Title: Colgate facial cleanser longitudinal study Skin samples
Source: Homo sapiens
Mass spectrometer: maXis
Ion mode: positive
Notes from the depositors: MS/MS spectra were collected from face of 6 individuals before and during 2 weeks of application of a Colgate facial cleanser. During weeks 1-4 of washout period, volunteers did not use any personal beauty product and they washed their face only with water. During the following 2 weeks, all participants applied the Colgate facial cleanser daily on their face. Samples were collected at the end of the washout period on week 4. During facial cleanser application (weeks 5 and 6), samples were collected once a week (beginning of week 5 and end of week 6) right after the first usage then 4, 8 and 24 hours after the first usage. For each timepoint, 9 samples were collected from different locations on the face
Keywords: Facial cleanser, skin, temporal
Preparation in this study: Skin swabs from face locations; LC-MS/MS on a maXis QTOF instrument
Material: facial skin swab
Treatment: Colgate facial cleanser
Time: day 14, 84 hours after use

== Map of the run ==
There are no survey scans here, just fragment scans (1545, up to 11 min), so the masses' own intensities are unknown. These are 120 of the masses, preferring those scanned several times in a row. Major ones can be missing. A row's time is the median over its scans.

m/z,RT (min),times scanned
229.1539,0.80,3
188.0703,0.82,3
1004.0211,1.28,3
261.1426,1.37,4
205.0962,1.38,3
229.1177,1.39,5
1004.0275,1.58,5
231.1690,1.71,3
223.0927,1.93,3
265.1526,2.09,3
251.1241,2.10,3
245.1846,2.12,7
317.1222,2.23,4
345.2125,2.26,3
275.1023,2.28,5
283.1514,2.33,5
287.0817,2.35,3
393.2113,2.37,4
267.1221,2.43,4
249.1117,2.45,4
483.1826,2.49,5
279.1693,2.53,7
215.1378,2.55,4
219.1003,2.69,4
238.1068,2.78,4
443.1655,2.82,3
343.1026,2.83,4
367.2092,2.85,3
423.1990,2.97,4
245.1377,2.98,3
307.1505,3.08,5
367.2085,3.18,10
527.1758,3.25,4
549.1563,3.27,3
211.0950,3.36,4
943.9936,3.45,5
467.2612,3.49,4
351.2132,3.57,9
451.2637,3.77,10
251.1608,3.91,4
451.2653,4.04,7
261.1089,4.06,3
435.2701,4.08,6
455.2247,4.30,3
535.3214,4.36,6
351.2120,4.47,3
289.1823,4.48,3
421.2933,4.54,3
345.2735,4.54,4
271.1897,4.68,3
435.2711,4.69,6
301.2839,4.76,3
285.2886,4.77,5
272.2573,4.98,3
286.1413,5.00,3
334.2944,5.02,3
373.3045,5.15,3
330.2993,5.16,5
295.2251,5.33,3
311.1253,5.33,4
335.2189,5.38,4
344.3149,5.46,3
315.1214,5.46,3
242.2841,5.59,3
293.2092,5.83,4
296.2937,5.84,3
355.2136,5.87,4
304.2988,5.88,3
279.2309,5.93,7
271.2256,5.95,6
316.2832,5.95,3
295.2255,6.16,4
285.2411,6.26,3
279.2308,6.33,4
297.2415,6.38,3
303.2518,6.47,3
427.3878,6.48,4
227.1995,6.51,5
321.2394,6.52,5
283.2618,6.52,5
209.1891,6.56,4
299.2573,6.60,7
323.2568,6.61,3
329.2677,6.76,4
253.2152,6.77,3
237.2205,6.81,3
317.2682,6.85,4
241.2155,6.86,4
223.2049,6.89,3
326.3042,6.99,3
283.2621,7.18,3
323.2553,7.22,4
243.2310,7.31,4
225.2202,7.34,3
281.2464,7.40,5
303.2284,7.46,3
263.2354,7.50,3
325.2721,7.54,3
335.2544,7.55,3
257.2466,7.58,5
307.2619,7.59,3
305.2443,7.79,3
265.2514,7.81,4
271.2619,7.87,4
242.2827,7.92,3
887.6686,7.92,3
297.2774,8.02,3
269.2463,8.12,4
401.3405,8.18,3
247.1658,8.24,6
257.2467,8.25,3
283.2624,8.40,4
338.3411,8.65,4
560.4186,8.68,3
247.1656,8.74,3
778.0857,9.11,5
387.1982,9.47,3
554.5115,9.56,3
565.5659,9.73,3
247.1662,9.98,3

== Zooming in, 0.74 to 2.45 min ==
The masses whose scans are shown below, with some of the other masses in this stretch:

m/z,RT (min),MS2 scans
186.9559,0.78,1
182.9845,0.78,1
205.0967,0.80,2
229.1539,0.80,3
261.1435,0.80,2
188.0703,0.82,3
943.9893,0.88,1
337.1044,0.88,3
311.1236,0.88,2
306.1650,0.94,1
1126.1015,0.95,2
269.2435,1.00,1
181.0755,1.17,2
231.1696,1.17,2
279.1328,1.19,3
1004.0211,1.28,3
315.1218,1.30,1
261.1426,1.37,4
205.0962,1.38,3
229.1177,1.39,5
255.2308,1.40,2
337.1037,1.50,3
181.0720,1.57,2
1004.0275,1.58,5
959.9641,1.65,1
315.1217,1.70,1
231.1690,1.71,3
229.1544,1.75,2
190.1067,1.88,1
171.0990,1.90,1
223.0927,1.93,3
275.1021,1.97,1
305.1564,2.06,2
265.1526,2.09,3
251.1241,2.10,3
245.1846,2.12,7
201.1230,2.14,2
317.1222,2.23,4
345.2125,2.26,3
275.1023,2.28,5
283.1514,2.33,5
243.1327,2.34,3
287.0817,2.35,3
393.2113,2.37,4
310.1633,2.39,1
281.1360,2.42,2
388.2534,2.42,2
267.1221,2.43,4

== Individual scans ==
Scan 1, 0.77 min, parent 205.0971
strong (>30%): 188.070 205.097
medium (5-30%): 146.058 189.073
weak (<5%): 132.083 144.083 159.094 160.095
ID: Tentatively Tryptophan, NC(Cc1c[nH]c2ccccc12)C(=O)O or a related isomer (C11H12N2O2, [M+H]+). This scan alone may not settle the call.
Structure candidates for C11H12N2O2 [M+H]+, most likely first:
  Tryptophan, NC(Cc1c[nH]c2ccccc12)C(=O)O: 0.41
  2-(1H-indol-3-ylmethylamino)acetic acid, O=C(O)CNCc1c[nH]c2ccccc12: 0.09
  something else: 0.50
Fragment ions:
  205.097 precursor
  188.070 C11H10NO2+ (loss of NH3)

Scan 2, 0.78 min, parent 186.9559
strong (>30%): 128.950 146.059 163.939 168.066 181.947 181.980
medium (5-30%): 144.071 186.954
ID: Likely inorganic or metal-containing ion. This scan alone may not settle the call.

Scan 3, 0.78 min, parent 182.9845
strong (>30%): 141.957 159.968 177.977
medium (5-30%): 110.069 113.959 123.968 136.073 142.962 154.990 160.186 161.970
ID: Likely inorganic or metal-containing ion.

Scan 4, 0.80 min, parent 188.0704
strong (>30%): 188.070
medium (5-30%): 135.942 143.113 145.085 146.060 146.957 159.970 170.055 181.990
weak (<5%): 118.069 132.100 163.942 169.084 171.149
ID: Elutes with scan 1, and the two masses fit one molecule, C11H12N2O2, as [M+H]+ there and [M+H-NH3]+ here. So this ion is probably C11H10NO2+.

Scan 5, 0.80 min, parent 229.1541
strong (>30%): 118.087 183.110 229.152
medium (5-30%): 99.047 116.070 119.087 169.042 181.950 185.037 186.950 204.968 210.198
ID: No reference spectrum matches. No confident formula. Small ions: 118.087 C5H12NO2+, 116.070 C5H10NO2+.

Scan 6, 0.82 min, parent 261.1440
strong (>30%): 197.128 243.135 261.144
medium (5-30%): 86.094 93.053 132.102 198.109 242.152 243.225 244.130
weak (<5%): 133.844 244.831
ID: Likely gamma-Glutamylleucine, CC(C)CC(NC(=O)CCC(N)C(=O)O)C(=O)O or a close isomer (C11H20N2O5, [M+H]+). Class: Carboxylic acids and derivatives. This scan alone may not settle the call.
Structure candidates for C11H20N2O5 [M+H]+, most likely first:
  gamma-Glutamylleucine, CC(C)CC(NC(=O)CCC(N)C(=O)O)C(=O)O: 0.38
  2-[[(4S)-4-amino-4-carboxybutanoyl]amino]hexanoic acid, CCCCC(NC(=O)CCC(N)C(=O)O)C(=O)O: 0.06
  gamma-Glu-Ile, CCC(C)C(NC(=O)CCC(N)C(=O)O)C(=O)O: 0.04
  Glu-Leu, CC(C)CC(NC(=O)C(N)CCC(=O)O)C(=O)O: 0.03
  something else: 0.49
Fragment ions:
  261.144 precursor
  243.135 C11H19N2O4+ (loss of H2O)
  197.128 C10H17N2O2+ (loss of CH2O2 + H2O)
  132.102 C6H14NO2+

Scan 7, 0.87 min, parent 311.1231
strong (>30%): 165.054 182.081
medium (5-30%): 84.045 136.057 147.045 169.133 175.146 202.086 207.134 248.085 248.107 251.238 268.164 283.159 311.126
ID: Likely Glutamyltyrosine, NC(CCC(=O)NC(Cc1ccc(O)cc1)C(=O)O)C(=O)O or a close isomer (C14H18N2O6, [M+H]+). Class: Carboxylic acids and derivatives. This scan alone may not settle the call.
Structure candidates for C14H18N2O6 [M+H]+, most likely first:
  Glutamyltyrosine, NC(CCC(=O)NC(Cc1ccc(O)cc1)C(=O)O)C(=O)O: 0.38
  alpha-Glutamyl-Tyrosine, NC(CCC(=O)O)C(=O)NC(Cc1ccc(O)cc1)C(=O)O: 0.17
  NC(CCC(=O)NC(Cc1cccc(O)c1)C(=O)O)C(=O)O (in silico): 0.03
  something else: 0.42
Fragment ions:
  311.126 precursor
  202.086 C12H12NO2+
  182.081 C9H12NO3+
  165.054 C9H9O3+
  147.045 C9H7O2+
  84.045 C4H6NO+

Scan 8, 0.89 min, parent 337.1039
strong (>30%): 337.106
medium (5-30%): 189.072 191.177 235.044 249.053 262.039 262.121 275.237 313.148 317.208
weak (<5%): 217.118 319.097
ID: Ion formula C18H18NaO5+; adduct and structure open. This ion alone may not settle the call.

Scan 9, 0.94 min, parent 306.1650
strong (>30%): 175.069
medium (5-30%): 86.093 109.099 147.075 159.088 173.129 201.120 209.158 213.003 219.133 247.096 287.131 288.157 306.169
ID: Ion formula probably C12H24N3O6+. Much of the strong signal is not assigned to this ion.

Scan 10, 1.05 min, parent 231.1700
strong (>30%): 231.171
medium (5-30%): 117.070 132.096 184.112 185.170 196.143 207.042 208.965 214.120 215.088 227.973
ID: Ion formula probably C11H23N2O3+. This scan alone may not settle the call.

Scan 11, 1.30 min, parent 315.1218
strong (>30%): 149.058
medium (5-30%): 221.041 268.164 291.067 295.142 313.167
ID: Ion formula C18H19O5+; adduct and structure open. This scan alone may not settle the call. Much of the strong signal is not assigned to this ion.

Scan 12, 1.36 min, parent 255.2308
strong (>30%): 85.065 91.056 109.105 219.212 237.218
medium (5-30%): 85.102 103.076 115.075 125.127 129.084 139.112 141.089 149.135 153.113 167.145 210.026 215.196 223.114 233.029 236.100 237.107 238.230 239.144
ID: C16H31O2+; most likely C16H30O2 as [M+H]+. No structure assigned.

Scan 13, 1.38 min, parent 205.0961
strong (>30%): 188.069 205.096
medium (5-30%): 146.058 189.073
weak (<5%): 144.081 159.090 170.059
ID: [M+H]+ of C11H12N2O2, probably Tryptophan, NC(Cc1c[nH]c2ccccc12)C(=O)O. Class: Indoles and derivatives.
Structure candidates for C11H12N2O2 [M+H]+, most likely first:
  Tryptophan, NC(Cc1c[nH]c2ccccc12)C(=O)O: 0.83
  something else: 0.17
Fragment ions:
  205.096 precursor
  188.069 C11H10NO2+ (loss of NH3)

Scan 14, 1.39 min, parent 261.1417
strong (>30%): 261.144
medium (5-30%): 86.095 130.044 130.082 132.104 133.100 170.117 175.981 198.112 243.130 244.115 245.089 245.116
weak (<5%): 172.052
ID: Ion formula C11H21N2O5+; adduct and structure open. This scan alone may not settle the call.

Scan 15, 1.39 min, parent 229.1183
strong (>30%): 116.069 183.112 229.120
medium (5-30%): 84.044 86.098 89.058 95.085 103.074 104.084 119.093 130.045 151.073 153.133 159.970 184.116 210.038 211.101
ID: C10H17N2O4+; most likely C10H16N2O4 as [M+H]+. No structure assigned.

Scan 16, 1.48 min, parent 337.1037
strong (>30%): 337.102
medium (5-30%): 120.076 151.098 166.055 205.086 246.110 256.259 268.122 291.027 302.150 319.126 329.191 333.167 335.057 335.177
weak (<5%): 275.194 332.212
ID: Ion formula C18H18NaO5+; adduct and structure open. This ion alone may not settle the call.

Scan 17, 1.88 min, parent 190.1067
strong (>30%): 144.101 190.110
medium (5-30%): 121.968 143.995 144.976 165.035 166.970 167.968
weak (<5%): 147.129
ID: Ion formula C8H16NO4+; adduct and structure open. Class: Carboxylic acids and derivatives.
Fragment ions:
  144.101 C7H14NO2+ (loss of CH2O2)

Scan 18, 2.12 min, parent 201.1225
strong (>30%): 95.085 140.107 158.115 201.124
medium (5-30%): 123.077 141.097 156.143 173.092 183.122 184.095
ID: C9H17N2O3+; most likely C9H16N2O3 as [M+H]+. No structure assigned.
Structure candidates for C9H16N2O3 [M+H]+, most likely first:
  O=C1CC(CCCCCO)NC(=O)N1 (in silico): 0.07
  4-[(carbamoylamino)methyl]cyclohexane-1-carboxylic acid, NC(=O)NCC1CCC(C(=O)O)CC1: 0.04
  something else: 0.89
Fragment ions:
  201.124 precursor
  173.092 C7H13N2O3+ (loss of C2H4)
  140.107 C8H14NO+ (loss of CH3NO2)
  123.077 C3H11N2O3+ (loss of C6H6)
  95.085 C7H11+

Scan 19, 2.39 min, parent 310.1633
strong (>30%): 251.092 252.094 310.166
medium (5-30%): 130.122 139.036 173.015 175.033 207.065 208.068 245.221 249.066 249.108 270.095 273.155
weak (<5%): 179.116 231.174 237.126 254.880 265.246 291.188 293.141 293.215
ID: Ion formula C16H24NO5+; adduct and structure open. Class: Cinnamic acids and derivatives.
Fragment ions:
  310.166 precursor
  251.092 C13H15O5+ (loss of C3H9N)
  207.065 C11H11O4+
  130.122 C7H16NO+

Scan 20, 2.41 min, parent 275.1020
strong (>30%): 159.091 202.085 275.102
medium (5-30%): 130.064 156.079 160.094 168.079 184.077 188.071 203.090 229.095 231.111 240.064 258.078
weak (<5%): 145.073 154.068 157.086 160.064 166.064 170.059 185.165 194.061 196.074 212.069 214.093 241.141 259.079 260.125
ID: C14H15N2O4+; most likely C14H14N2O4 as [M+H]+. No structure assigned.
Structure candidates for C14H14N2O4 [M+H]+, most likely first:
  CC1(C(=O)O)NC(C(=O)O)Cc2c1[nH]c1ccccc21: 0.31
  O=C(O)CC1NC(C(=O)O)Cc2c1[nH]c1ccccc21 (in silico): 0.09
  3-(1H-indol-3-yl)-2-(2-oxopropanoylamino)propanoic acid, CC(=O)C(=O)NC(Cc1c[nH]c2ccccc12)C(=O)O (in silico): 0.03
  something else: 0.57
Fragment ions:
  275.102 precursor
  240.064 C14H10NO3+ (loss of H2O + NH3)
  231.111 C13H15N2O2+ (loss of CO2)
  212.069 C13H10NO2+ (loss of CH5NO2)
  202.085 C12H12NO2+ (loss of C2H3NO2)
  194.061 C13H8NO+
  188.071 C11H10NO2+ (loss of C3H5NO2)
  184.077 C12H10NO+ (loss of C2H5NO3)
  168.079 C12H10N+
  159.091 C10H11N2+
  156.079 C11H10N+
  130.064 C9H8N+

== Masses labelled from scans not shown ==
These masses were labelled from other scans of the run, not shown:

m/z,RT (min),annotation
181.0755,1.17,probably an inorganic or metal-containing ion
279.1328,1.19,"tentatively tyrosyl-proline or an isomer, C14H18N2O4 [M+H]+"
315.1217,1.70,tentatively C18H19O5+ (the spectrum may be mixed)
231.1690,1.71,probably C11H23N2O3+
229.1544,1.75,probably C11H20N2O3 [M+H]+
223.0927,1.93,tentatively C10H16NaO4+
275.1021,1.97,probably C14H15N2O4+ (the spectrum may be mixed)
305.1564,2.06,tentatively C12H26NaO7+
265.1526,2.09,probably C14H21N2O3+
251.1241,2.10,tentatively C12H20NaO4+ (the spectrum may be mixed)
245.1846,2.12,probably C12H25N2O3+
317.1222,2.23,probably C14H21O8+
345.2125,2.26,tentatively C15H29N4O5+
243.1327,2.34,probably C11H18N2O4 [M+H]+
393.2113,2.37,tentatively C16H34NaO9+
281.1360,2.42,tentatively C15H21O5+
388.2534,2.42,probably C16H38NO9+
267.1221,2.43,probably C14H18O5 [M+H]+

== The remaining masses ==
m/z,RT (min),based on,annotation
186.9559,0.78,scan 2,probably an inorganic or metal-containing ion
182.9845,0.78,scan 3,probably an inorganic or metal-containing ion
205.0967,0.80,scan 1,"tentatively Tryptophan or an isomer, C11H12N2O2 [M+H]+"
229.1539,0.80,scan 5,unlabelled
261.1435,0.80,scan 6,"likely gamma-Glutamylleucine or an isomer, C11H20N2O5 [M+H]+"
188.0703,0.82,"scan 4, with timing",probably [M+H-NH3]+ of the molecule that gives 205.0967 (tentatively Tryptophan or an isomer)
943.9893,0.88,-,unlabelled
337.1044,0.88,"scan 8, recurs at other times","probably C18H18NaO5+ (perhaps background, or a peak's tail)"
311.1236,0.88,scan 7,"likely Glutamyltyrosine or an isomer, C14H18N2O6 [M+H]+"
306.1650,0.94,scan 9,tentatively C12H24N3O6+ (the spectrum may be mixed)
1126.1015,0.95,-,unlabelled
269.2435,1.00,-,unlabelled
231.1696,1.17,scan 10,tentatively C11H23N2O3+
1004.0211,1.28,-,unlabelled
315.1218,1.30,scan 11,probably C18H19O5+ (the spectrum may be mixed)
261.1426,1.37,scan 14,probably C11H21N2O5+
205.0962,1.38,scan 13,"likely Tryptophan, C11H12N2O2 [M+H]+"
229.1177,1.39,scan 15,probably C10H16N2O4 [M+H]+
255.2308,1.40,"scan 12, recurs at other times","probably C16H30O2 [M+H]+ (perhaps background, or a peak's tail)"
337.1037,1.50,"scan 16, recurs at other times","probably C18H18NaO5+ (perhaps background, or a peak's tail)"
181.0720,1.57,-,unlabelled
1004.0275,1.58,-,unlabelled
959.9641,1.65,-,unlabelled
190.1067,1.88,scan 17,C8H16NO4+
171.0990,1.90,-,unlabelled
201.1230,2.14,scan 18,probably C9H16N2O3 [M+H]+
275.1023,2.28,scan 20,probably C14H14N2O4 [M+H]+
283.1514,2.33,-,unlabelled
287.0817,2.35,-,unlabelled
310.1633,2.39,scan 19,C16H24NO5+

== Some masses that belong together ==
- At 0.80 min, 2 masses probably come from one molecule, tentatively Tryptophan or an isomer (C11H12N2O2): 205.0967 [M+H]+ and 188.0703 [M+H-NH3]+.